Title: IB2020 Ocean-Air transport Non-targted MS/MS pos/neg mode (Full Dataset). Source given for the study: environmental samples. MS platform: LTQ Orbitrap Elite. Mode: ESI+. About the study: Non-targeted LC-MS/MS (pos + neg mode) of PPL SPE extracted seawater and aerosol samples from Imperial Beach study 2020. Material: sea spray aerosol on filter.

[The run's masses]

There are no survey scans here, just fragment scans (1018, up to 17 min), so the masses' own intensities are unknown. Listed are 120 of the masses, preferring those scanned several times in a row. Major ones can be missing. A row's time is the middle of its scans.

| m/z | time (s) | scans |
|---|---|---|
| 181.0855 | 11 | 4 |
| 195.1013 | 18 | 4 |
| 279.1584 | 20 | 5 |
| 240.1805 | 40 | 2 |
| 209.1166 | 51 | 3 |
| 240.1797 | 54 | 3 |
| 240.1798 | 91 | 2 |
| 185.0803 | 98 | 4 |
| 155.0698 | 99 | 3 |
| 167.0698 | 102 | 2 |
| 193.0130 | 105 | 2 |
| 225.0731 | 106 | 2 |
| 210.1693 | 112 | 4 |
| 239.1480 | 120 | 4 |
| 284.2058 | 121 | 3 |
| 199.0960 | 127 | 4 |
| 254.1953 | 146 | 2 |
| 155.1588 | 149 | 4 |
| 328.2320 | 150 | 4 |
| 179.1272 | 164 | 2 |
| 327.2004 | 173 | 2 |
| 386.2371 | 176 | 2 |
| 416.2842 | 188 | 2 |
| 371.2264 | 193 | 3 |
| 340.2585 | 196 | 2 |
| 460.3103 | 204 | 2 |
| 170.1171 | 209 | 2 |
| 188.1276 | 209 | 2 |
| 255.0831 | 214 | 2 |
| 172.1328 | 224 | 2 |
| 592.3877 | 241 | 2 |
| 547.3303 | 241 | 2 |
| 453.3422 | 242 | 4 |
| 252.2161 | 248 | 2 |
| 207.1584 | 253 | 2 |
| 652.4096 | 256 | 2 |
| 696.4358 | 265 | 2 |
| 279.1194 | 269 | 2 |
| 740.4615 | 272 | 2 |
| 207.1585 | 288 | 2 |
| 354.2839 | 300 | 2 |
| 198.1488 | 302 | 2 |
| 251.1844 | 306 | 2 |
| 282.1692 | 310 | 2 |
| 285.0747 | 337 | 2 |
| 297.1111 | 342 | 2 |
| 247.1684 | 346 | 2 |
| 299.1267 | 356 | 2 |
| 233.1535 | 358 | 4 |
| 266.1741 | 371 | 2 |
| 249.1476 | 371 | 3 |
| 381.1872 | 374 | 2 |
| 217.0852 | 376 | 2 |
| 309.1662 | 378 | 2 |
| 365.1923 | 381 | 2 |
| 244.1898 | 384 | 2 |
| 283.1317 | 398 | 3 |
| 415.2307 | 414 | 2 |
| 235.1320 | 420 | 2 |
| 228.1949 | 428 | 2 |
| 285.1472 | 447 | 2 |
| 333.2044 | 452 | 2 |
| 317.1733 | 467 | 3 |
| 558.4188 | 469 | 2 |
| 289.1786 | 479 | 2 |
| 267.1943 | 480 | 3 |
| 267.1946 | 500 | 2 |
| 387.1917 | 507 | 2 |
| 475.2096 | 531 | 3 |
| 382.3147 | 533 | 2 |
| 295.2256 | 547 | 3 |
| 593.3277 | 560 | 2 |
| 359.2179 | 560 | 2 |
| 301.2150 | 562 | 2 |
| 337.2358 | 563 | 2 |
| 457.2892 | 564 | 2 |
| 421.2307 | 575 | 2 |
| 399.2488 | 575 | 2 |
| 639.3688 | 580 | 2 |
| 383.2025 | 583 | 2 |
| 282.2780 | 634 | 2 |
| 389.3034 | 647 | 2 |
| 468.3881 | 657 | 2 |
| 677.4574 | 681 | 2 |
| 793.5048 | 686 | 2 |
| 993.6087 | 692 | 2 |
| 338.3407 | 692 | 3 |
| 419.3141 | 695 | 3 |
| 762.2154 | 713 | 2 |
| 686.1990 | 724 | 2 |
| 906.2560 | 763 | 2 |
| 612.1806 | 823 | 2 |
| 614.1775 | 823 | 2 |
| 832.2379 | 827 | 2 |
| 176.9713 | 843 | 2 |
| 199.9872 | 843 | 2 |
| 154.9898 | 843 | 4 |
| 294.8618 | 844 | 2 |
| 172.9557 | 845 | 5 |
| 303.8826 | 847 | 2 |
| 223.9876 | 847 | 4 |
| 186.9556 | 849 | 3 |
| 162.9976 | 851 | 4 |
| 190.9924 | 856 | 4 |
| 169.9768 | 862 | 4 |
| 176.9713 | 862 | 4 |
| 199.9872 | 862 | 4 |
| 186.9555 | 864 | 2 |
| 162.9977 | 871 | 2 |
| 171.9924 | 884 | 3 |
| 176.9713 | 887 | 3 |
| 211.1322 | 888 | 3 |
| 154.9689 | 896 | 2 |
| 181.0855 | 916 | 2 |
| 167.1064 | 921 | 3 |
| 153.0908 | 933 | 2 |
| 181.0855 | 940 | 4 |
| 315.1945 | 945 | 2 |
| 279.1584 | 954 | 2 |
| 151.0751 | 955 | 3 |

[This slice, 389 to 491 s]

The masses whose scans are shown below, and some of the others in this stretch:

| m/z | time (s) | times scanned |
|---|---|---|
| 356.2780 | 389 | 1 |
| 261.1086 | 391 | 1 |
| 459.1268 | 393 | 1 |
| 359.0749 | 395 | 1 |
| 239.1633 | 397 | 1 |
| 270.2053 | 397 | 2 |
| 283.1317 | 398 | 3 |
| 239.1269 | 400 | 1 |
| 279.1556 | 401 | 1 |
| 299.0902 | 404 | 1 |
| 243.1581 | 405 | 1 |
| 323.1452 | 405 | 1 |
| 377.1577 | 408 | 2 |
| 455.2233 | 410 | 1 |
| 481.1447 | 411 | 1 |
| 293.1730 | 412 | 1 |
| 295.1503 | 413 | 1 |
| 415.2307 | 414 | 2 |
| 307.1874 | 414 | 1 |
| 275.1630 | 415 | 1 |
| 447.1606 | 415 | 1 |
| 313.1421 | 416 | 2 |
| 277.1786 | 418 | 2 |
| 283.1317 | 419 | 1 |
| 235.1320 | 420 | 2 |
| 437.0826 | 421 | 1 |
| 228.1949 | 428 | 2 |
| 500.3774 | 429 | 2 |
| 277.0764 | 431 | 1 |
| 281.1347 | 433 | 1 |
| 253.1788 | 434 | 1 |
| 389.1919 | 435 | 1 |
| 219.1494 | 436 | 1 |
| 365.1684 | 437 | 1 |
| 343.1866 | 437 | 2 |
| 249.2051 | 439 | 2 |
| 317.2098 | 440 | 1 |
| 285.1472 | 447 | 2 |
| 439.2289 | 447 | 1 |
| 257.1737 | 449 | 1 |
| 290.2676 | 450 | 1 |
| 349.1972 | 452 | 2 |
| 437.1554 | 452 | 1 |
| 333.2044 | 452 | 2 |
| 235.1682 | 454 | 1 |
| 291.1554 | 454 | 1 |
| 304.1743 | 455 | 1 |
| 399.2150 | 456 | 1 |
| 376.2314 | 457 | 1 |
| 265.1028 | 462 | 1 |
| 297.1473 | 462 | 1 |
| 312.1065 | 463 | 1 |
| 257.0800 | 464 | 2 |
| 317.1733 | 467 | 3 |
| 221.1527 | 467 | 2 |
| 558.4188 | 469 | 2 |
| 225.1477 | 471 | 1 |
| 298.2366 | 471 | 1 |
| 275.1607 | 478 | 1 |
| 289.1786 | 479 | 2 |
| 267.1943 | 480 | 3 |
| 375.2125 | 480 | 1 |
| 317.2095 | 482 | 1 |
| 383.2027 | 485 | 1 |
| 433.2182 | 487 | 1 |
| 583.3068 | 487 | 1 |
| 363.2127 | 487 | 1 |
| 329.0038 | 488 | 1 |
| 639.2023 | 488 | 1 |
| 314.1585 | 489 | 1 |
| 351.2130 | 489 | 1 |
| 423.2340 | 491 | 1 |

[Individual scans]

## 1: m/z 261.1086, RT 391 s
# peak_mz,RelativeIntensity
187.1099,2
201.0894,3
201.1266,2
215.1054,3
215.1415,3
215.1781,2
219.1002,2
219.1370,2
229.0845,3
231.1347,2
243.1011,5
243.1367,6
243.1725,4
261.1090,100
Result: Best ion formula, uncertain: C13H18NaO4+. A better scan would help confirm this.

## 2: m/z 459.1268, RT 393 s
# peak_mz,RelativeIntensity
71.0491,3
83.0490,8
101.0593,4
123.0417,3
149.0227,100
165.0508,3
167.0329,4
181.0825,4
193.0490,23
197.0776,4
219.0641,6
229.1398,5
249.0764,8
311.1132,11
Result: Best ion formula, uncertain: C23H23O10+. Estimated probability 0.80.
Peaks:
- 219.0641 C12H11O4+
- 193.0490 C10H9O4+
- 149.0227 C8H5O3+
- 83.0490 C5H7O+

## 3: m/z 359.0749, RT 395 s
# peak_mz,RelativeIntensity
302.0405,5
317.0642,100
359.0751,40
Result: The ion is C18H15O8+. Estimated probability 0.96.
Peaks:
- 359.0751 C18H15O8+ (precursor)
- 317.0642 C16H13O7+ loss of C2H2O
Candidates for C18H14O8 [M+H]+, with the chance of each:
- COc1c(O)cc2oc(-c3ccc(O)cc3)c(OC(C)=O)c(=O)c2c1O (0.06)
- COc1c(OC(C)=O)cc(O)c2c(=O)c(-c3ccc(O)c(O)c3)coc12 (0.04)
- Pollenitin 8-acetate, COc1cc(O)c2c(=O)c(O)c(-c3ccc(O)cc3)oc2c1OC(C)=O (0.03)
- other (0.87)

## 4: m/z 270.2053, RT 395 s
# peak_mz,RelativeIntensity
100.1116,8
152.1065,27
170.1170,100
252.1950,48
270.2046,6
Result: Ion C15H28NO3+, likely [M+H]+ of C15H27NO3; structure open. Estimated probability 0.97.
Peaks:
- 270.2046 C15H28NO3+ (precursor)
- 252.1950 C15H26NO2+ loss of H2O
- 170.1170 C9H16NO2+
- 152.1065 C9H14NO+
- 100.1116 C6H14N+

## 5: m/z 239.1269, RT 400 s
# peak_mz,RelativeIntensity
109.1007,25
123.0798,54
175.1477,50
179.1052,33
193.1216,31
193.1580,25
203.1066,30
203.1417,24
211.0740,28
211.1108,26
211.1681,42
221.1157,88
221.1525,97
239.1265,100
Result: Ion C13H19O4+, likely [M+H]+ of C13H18O4; structure open. Estimated probability 0.83.
Peaks:
- 239.1265 C13H19O4+ (precursor)
- 221.1157 C13H17O3+ loss of H2O
- 203.1066 C13H15O2+ loss of 2 H2O
- 193.1216 C12H17O2+ loss of CH2O2
- 179.1052 C11H15O2+ loss of C2H4O2
- 123.0798 C8H11O+
- 109.1007 C8H13+

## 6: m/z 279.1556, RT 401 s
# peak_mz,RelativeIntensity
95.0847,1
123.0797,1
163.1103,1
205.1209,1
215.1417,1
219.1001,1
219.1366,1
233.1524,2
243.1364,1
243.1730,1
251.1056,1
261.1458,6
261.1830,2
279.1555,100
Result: Precursor loses H2O to 261.1458. Low-mass fragments fit 123.0797 C8H11O+, 95.0847 C7H11+. No formula scored well. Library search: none.

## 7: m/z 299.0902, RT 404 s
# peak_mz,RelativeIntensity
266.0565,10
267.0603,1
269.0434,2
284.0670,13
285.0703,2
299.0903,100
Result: [M+H]+ of C17H14O5; probably 5-hydroxy-6,7-dimethoxyflavone, COc1cc2oc(-c3ccccc3)cc(=O)c2c(O)c1OC or a near isomer. Estimated probability 0.72.
Peaks:
- 299.0903 C17H15O5+ (precursor)
- 284.0670 C16H12O5+•
- 269.0434 C15H9O5+ loss of C2H6
- 266.0565 C16H10O4+•
Candidates for C17H14O5 [M+H]+, with the chance of each:
- 5-hydroxy-6,7-dimethoxyflavone, COc1cc2oc(-c3ccccc3)cc(=O)c2c(O)c1OC (0.27)
- other (0.73)

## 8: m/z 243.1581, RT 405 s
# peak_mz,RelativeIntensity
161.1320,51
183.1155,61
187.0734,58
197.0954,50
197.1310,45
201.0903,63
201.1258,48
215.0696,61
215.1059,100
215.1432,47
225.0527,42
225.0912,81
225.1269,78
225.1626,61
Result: The ion is C13H23O4+. This ion alone may not settle the call.

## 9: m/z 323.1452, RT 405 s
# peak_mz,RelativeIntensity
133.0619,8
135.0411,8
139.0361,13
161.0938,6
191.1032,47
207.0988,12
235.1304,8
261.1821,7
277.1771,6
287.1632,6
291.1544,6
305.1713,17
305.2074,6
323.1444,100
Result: Ion C15H24NaO6+, likely [M+Na]+ of C15H24O6; structure open. Estimated probability 0.84.
Peaks:
- 323.1444 C15H24NaO6+ (precursor)
- 235.1304 C12H20NaO3+ loss of C3H4O3
- 207.0988 C10H16NaO3+
- 191.1032 C10H16NaO2+
- 161.0938 C9H14NaO+
- 139.0361 C5H8NaO3+
- 135.0411 C6H8NaO2+
- 133.0619 C7H10NaO+

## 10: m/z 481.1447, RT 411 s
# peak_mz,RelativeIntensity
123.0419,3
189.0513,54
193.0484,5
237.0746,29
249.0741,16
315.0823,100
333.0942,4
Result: Ion C24H26NaO9+, likely [M+Na]+ of C24H26O9; structure open. Estimated probability 0.90.
Peaks:
- 315.0823 C15H16NaO6+
- 249.0741 C13H13O5+
- 237.0746 C12H13O5+
- 193.0484 C10H9O4+
- 189.0513 C9H10NaO3+
Candidates for C24H26O9 [M+Na]+, with the chance of each:
- COc1cc(C(C)=O)ccc1OC1OC(COC(=O)C=Cc2ccccc2)C(O)C(O)C1O (0.11)
- other (0.89)

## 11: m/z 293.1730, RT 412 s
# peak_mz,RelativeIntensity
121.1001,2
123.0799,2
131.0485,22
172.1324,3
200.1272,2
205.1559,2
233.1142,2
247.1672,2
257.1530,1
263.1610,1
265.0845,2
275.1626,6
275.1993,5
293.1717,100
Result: Precursor loses H2O to 275.1626, CH2O2 to 247.1672. Low-mass fragments fit 172.1324 C9H18NO2+, 123.0799 C8H11O+. No formula scored well. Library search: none.

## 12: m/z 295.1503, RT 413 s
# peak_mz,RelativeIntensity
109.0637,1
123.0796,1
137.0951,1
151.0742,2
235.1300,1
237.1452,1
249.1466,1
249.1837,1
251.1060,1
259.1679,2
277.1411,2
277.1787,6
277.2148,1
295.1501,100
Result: Best ion formula, uncertain: C14H24NaO5+. A better scan would help confirm this.

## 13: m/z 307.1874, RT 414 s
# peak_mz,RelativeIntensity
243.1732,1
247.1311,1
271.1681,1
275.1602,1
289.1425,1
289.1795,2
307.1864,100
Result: Best ion formula, uncertain: C16H28NaO4+. A better scan would help confirm this.

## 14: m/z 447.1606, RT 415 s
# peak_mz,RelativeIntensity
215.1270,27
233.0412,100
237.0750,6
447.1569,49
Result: Best ion formula, uncertain: C21H28NaO9+. This ion alone may not settle the call. Estimated probability 0.62.
Peaks:
- 447.1569 C21H28NaO9+ (precursor)
- 237.0750 C12H13O5+
- 233.0412 C10H10NaO5+
- 215.1270 C11H19O4+

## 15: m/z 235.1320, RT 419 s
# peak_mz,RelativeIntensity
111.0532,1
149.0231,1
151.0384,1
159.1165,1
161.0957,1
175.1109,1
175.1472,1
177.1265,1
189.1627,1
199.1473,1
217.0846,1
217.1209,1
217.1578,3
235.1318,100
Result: The ion is C14H19O3+. Estimated probability 0.99.
Peaks:
- 235.1318 C14H19O3+ (precursor)
- 217.1209 C14H17O2+ loss of H2O
- 177.1265 C12H17O+ loss of C2H2O2
- 175.1109 C12H15O+ loss of C2H4O2
- 161.0957 C11H13O+ loss of C3H6O2
- 159.1165 C12H15+ loss of C2H4O3
- 151.0384 C8H7O3+ loss of C6H12
- 149.0231 C8H5O3+ loss of C6H14

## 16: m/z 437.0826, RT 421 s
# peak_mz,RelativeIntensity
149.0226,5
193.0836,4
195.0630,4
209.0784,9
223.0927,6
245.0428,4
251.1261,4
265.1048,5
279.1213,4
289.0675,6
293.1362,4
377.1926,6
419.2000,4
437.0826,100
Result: Best ion formula, uncertain: C21H18NaO9+.

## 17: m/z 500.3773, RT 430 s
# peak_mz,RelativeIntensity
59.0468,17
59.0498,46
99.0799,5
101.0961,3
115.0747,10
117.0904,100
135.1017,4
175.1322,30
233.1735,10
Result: Likely PPG (8), CC(O)COC(C)COC(C)COC(C)COC(C)COC(C)COC(C)COC(C)CO (C24H50O9, [M+NH4]+). Estimated probability 0.85.
Peaks:
- 233.1735 C12H25O4+
- 175.1322 C9H19O3+
- 117.0904 C6H13O2+
- 115.0747 C6H11O2+
- 99.0799 C6H11O+
- 59.0498 C3H7O+
Candidates for C24H50O9 [M+NH4]+, with the chance of each:
- PPG (8), CC(O)COC(C)COC(C)COC(C)COC(C)COC(C)COC(C)COC(C)CO (0.85)
- other (0.15)

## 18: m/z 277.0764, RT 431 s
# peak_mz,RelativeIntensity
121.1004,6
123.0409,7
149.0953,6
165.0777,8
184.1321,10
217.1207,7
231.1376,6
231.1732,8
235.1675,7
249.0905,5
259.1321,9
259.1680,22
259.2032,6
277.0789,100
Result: No formula scored well. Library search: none.

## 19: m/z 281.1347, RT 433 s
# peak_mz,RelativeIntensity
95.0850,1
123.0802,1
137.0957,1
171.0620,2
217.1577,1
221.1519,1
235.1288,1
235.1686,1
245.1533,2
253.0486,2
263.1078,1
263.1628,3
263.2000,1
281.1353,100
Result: Best ion formula, uncertain: C13H22NaO5+. The call may need more than this one scan.

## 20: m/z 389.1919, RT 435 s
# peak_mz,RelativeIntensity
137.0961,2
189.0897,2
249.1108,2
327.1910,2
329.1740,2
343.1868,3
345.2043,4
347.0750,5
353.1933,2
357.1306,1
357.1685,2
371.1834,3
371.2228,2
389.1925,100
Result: Ion C20H30NaO6+, likely [M+Na]+ of C20H30O6; structure open.

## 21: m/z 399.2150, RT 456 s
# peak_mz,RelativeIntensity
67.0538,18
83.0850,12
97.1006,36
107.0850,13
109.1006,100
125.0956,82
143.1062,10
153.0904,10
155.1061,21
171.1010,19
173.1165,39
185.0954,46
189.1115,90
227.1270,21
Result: The ion is C24H31O5+. Estimated probability 0.97.
Peaks:
- 227.1270 C12H19O4+
- 189.1115 C9H17O4+
- 185.0954 C13H13O+
- 173.1165 C9H17O3+
- 171.1010 C9H15O3+
- 155.1061 C9H15O2+
- 153.0904 C9H13O2+
- 143.1062 C8H15O2+
- 125.0956 C8H13O+
- 109.1006 C8H13+
- 107.0850 C8H11+
- 97.1006 C7H13+
- 83.0850 C6H11+
- 67.0538 C5H7+

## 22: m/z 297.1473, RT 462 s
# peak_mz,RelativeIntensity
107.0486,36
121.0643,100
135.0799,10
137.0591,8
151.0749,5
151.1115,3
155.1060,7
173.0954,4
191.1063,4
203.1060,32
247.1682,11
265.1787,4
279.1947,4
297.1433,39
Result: The ion is C19H21O3+. Estimated probability 1.00.
Peaks:
- 203.1060 C13H15O2+ loss of C6H6O
- 173.0954 C12H13O+
- 155.1060 C9H15O2+
- 151.0749 C9H11O2+
- 137.0591 C8H9O2+
- 135.0799 C9H11O+
- 121.0643 C8H9O+
- 107.0486 C7H7O+

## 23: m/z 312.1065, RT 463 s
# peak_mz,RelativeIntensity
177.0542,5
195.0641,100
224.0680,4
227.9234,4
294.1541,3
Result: The ion is C14H18NO7+. Estimated probability 0.99.
Peaks:
- 195.0641 C10H11O4+
- 177.0542 C10H9O3+

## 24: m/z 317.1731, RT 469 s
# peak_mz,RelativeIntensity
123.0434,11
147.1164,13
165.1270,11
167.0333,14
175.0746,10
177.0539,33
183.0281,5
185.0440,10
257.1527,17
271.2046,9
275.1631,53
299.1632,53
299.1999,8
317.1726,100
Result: Ion C19H25O4+, likely [M+H]+ of C19H24O4; structure open. Estimated probability 0.84.
Peaks:
- 317.1726 C19H25O4+ (precursor)
- 299.1632 C19H23O3+ loss of H2O
- 275.1631 C17H23O3+ loss of C2H2O
- 257.1527 C17H21O2+ loss of C2H4O2
- 177.0539 C10H9O3+
- 175.0746 C11H11O2+
- 167.0333 C8H7O4+
- 165.1270 C11H17O+
- 147.1164 C11H15+
- 123.0434 C7H7O2+

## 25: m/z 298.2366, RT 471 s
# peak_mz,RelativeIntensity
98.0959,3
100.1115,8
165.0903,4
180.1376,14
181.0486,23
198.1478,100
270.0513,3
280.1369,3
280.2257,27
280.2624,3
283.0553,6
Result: Best ion formula, uncertain: C17H32NO3+. This ion alone may not settle the call. Estimated probability 0.83.
Peaks:
- 280.2257 C17H30NO2+ loss of H2O
- 198.1478 C11H20NO2+
- 180.1376 C11H18NO+
- 100.1115 C6H14N+

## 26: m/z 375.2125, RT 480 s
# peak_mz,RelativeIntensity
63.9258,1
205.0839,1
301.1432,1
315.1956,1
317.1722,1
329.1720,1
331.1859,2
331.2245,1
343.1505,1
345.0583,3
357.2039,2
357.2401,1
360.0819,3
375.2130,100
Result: The ion is C20H32NaO5+.

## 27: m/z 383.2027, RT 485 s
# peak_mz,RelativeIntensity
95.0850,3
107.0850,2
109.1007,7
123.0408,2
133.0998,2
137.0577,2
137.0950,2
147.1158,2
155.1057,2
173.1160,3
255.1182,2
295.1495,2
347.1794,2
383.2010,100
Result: Ion C18H32NaO7+, likely [M+Na]+ of C18H32O7; structure open. A better scan would help confirm this. Estimated probability 0.73.
Peaks:
- 383.2010 C18H32NaO7+ (precursor)
- 295.1495 C14H24NaO5+ loss of C4H8O2
- 173.1160 C9H17O3+
- 155.1057 C9H15O2+
- 147.1158 C11H15+
- 137.0950 C9H13O+
- 137.0577 C6H10NaO2+
- 133.0998 C10H13+
- 123.0408 C5H8NaO2+
- 109.1007 C8H13+
- 107.0850 C8H11+
- 95.0850 C7H11+

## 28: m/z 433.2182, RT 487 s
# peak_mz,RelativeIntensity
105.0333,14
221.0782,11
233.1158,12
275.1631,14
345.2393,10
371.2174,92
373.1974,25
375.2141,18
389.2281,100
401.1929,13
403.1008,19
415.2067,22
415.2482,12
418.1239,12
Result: Precursor loses H2O to 415.2067, CH4O to 401.1929, CO2 to 389.2281, C2H4O2 to 373.1974. Ranked ion formulas (unconfirmed): C22H34NaO7+ 0.77. Top candidate: [M+Na]+ of C22H34O7. Assuming C22H34NaO7+: fragment formulas: 415.2067 C22H32NaO6+, 401.1929 C21H30NaO6+, 389.2281 C21H34NaO5+, 375.2141 C22H31O5+, 373.1974 C20H30NaO5+, 371.2174 C21H32NaO4+, 345.2393 C20H34NaO3+, 275.1631 C17H23O3+, 233.1158 C14H17O3+, 221.0782 C10H14NaO4+, 105.0333 C7H5O+. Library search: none.

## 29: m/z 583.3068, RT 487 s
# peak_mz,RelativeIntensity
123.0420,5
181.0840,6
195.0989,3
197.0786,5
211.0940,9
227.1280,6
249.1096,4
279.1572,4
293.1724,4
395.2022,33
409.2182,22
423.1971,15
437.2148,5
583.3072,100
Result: Best ion formula, uncertain: C28H48NaO11+.
Peaks:
- 583.3072 C28H48NaO11+ (precursor)
- 423.1971 C20H32NaO8+
- 409.2182 C20H34NaO7+
- 395.2022 C19H32NaO7+
- 279.1572 C16H23O4+
- 249.1096 C12H18NaO4+
- 211.0940 C9H16NaO4+
- 197.0786 C8H14NaO4+
- 195.0989 C9H16NaO3+
- 123.0420 C5H8NaO2+

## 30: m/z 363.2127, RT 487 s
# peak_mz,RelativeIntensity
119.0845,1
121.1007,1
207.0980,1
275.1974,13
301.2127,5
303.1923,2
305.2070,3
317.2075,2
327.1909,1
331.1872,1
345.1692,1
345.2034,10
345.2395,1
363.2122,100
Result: Best ion formula, uncertain: C19H32NaO5+. Estimated probability 0.71.
Peaks:
- 363.2122 C19H32NaO5+ (precursor)
- 331.1872 C18H28NaO4+ loss of CH4O
- 317.2075 C18H30NaO3+ loss of CH2O2
- 305.2070 C17H30NaO3+ loss of C2H2O2
- 303.1923 C17H28NaO3+ loss of C2H4O2
- 301.2127 C18H30NaO2+ loss of CH2O3
- 275.1974 C16H28NaO2+ loss of C3H4O3
- 207.0980 C10H16NaO3+
- 121.1007 C9H13+
- 119.0845 C9H11+

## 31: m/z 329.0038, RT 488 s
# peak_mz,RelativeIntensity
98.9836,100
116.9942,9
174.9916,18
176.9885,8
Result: Best ion formula, uncertain: C9H19Cl3O4P+. What was isolated is the M+2 isotope of that ion. Estimated probability 0.79.

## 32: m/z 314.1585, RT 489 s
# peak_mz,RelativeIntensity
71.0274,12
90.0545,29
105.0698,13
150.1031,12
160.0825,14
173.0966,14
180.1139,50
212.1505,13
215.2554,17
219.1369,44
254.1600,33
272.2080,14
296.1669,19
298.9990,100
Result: Low-mass fragments fit 105.0698 C8H9+, 90.0545 C3H8NO2+. No formula scored well. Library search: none.

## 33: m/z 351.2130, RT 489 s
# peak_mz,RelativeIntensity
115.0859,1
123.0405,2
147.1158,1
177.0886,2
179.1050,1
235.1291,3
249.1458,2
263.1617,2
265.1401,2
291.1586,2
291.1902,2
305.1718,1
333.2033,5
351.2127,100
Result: Best ion formula, uncertain: C18H32NaO5+. The call may need more than this one scan. Estimated probability 0.64.
Peaks:
- 351.2127 C18H32NaO5+ (precursor)
- 333.2033 C18H30NaO4+ loss of H2O
- 305.1718 C16H26NaO4+ loss of C2H6O
- 265.1401 C13H22NaO4+ loss of C5H10O
- 249.1458 C13H22NaO3+
- 235.1291 C12H20NaO3+
- 179.1050 C11H15O2+
- 177.0886 C9H14NaO2+
- 147.1158 C11H15+
- 123.0405 C5H8NaO2+

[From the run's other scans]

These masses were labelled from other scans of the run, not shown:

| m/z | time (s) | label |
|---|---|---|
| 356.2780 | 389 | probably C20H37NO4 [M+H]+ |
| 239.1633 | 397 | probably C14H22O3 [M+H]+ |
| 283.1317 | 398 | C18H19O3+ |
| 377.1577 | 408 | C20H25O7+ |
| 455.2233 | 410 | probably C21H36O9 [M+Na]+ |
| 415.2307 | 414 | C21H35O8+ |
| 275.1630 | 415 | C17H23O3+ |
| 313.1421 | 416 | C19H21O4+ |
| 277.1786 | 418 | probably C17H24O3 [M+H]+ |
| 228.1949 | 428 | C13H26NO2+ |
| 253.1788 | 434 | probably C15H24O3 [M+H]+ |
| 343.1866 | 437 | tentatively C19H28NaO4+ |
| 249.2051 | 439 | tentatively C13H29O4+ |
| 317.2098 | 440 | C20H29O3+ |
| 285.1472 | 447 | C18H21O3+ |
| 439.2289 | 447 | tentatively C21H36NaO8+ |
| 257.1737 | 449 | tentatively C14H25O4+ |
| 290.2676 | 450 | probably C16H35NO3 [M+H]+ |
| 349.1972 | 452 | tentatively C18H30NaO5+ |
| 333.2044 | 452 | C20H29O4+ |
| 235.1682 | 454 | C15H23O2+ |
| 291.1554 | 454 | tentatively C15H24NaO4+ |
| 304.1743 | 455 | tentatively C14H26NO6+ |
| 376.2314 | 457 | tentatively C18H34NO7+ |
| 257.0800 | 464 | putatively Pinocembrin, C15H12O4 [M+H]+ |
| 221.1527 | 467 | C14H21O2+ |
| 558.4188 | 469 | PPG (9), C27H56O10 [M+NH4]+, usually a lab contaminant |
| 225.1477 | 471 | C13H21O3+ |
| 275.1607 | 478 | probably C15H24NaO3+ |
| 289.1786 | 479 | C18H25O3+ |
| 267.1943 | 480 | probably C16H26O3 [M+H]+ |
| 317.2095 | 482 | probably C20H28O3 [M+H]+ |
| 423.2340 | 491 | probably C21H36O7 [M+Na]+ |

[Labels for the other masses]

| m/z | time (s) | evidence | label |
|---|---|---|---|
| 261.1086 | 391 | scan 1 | tentatively C13H18NaO4+ |
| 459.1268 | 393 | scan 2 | tentatively C23H23O10+ |
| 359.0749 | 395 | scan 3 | C18H15O8+ |
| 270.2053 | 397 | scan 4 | probably C15H27NO3 [M+H]+ |
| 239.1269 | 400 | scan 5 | probably C13H18O4 [M+H]+ |
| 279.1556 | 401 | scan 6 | unknown |
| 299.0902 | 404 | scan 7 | likely 5-hydroxy-6,7-dimethoxyflavone or an isomer, C17H14O5 [M+H]+ |
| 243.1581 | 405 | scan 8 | probably C13H23O4+ |
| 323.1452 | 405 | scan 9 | probably C15H24O6 [M+Na]+ |
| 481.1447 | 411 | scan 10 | probably C24H26O9 [M+Na]+ |
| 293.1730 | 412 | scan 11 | unknown |
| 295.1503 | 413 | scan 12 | tentatively C14H24NaO5+ |
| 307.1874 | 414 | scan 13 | tentatively C16H28NaO4+ |
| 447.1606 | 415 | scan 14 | tentatively C21H28NaO9+ |
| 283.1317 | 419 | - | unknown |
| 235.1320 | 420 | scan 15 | C14H19O3+ |
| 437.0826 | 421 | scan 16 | tentatively C21H18NaO9+ |
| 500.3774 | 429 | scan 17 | likely PPG (8), C24H50O9 [M+NH4]+, usually a lab contaminant |
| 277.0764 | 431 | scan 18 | unknown |
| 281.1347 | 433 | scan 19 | tentatively C13H22NaO5+ |
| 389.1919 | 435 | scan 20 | probably C20H30O6 [M+Na]+ |
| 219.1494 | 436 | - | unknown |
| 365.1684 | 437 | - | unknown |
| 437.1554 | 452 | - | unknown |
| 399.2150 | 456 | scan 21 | C24H31O5+ |
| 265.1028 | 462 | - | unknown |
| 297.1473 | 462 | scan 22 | C19H21O3+ |
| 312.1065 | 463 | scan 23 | C14H18NO7+ |
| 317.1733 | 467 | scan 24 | probably C19H24O4 [M+H]+ |
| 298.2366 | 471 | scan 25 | tentatively C17H32NO3+ |
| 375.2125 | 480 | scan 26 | probably C20H32NaO5+ |
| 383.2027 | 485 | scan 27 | probably C18H32O7 [M+Na]+ |
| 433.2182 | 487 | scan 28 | unknown |
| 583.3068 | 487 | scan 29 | tentatively C28H48NaO11+ |
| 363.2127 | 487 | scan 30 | tentatively C19H32NaO5+ |
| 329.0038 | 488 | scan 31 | perhaps an isotope peak of C9H19Cl3O4P+ |
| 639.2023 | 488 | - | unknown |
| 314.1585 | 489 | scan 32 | unknown |
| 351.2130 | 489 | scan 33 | tentatively C18H32NaO5+ |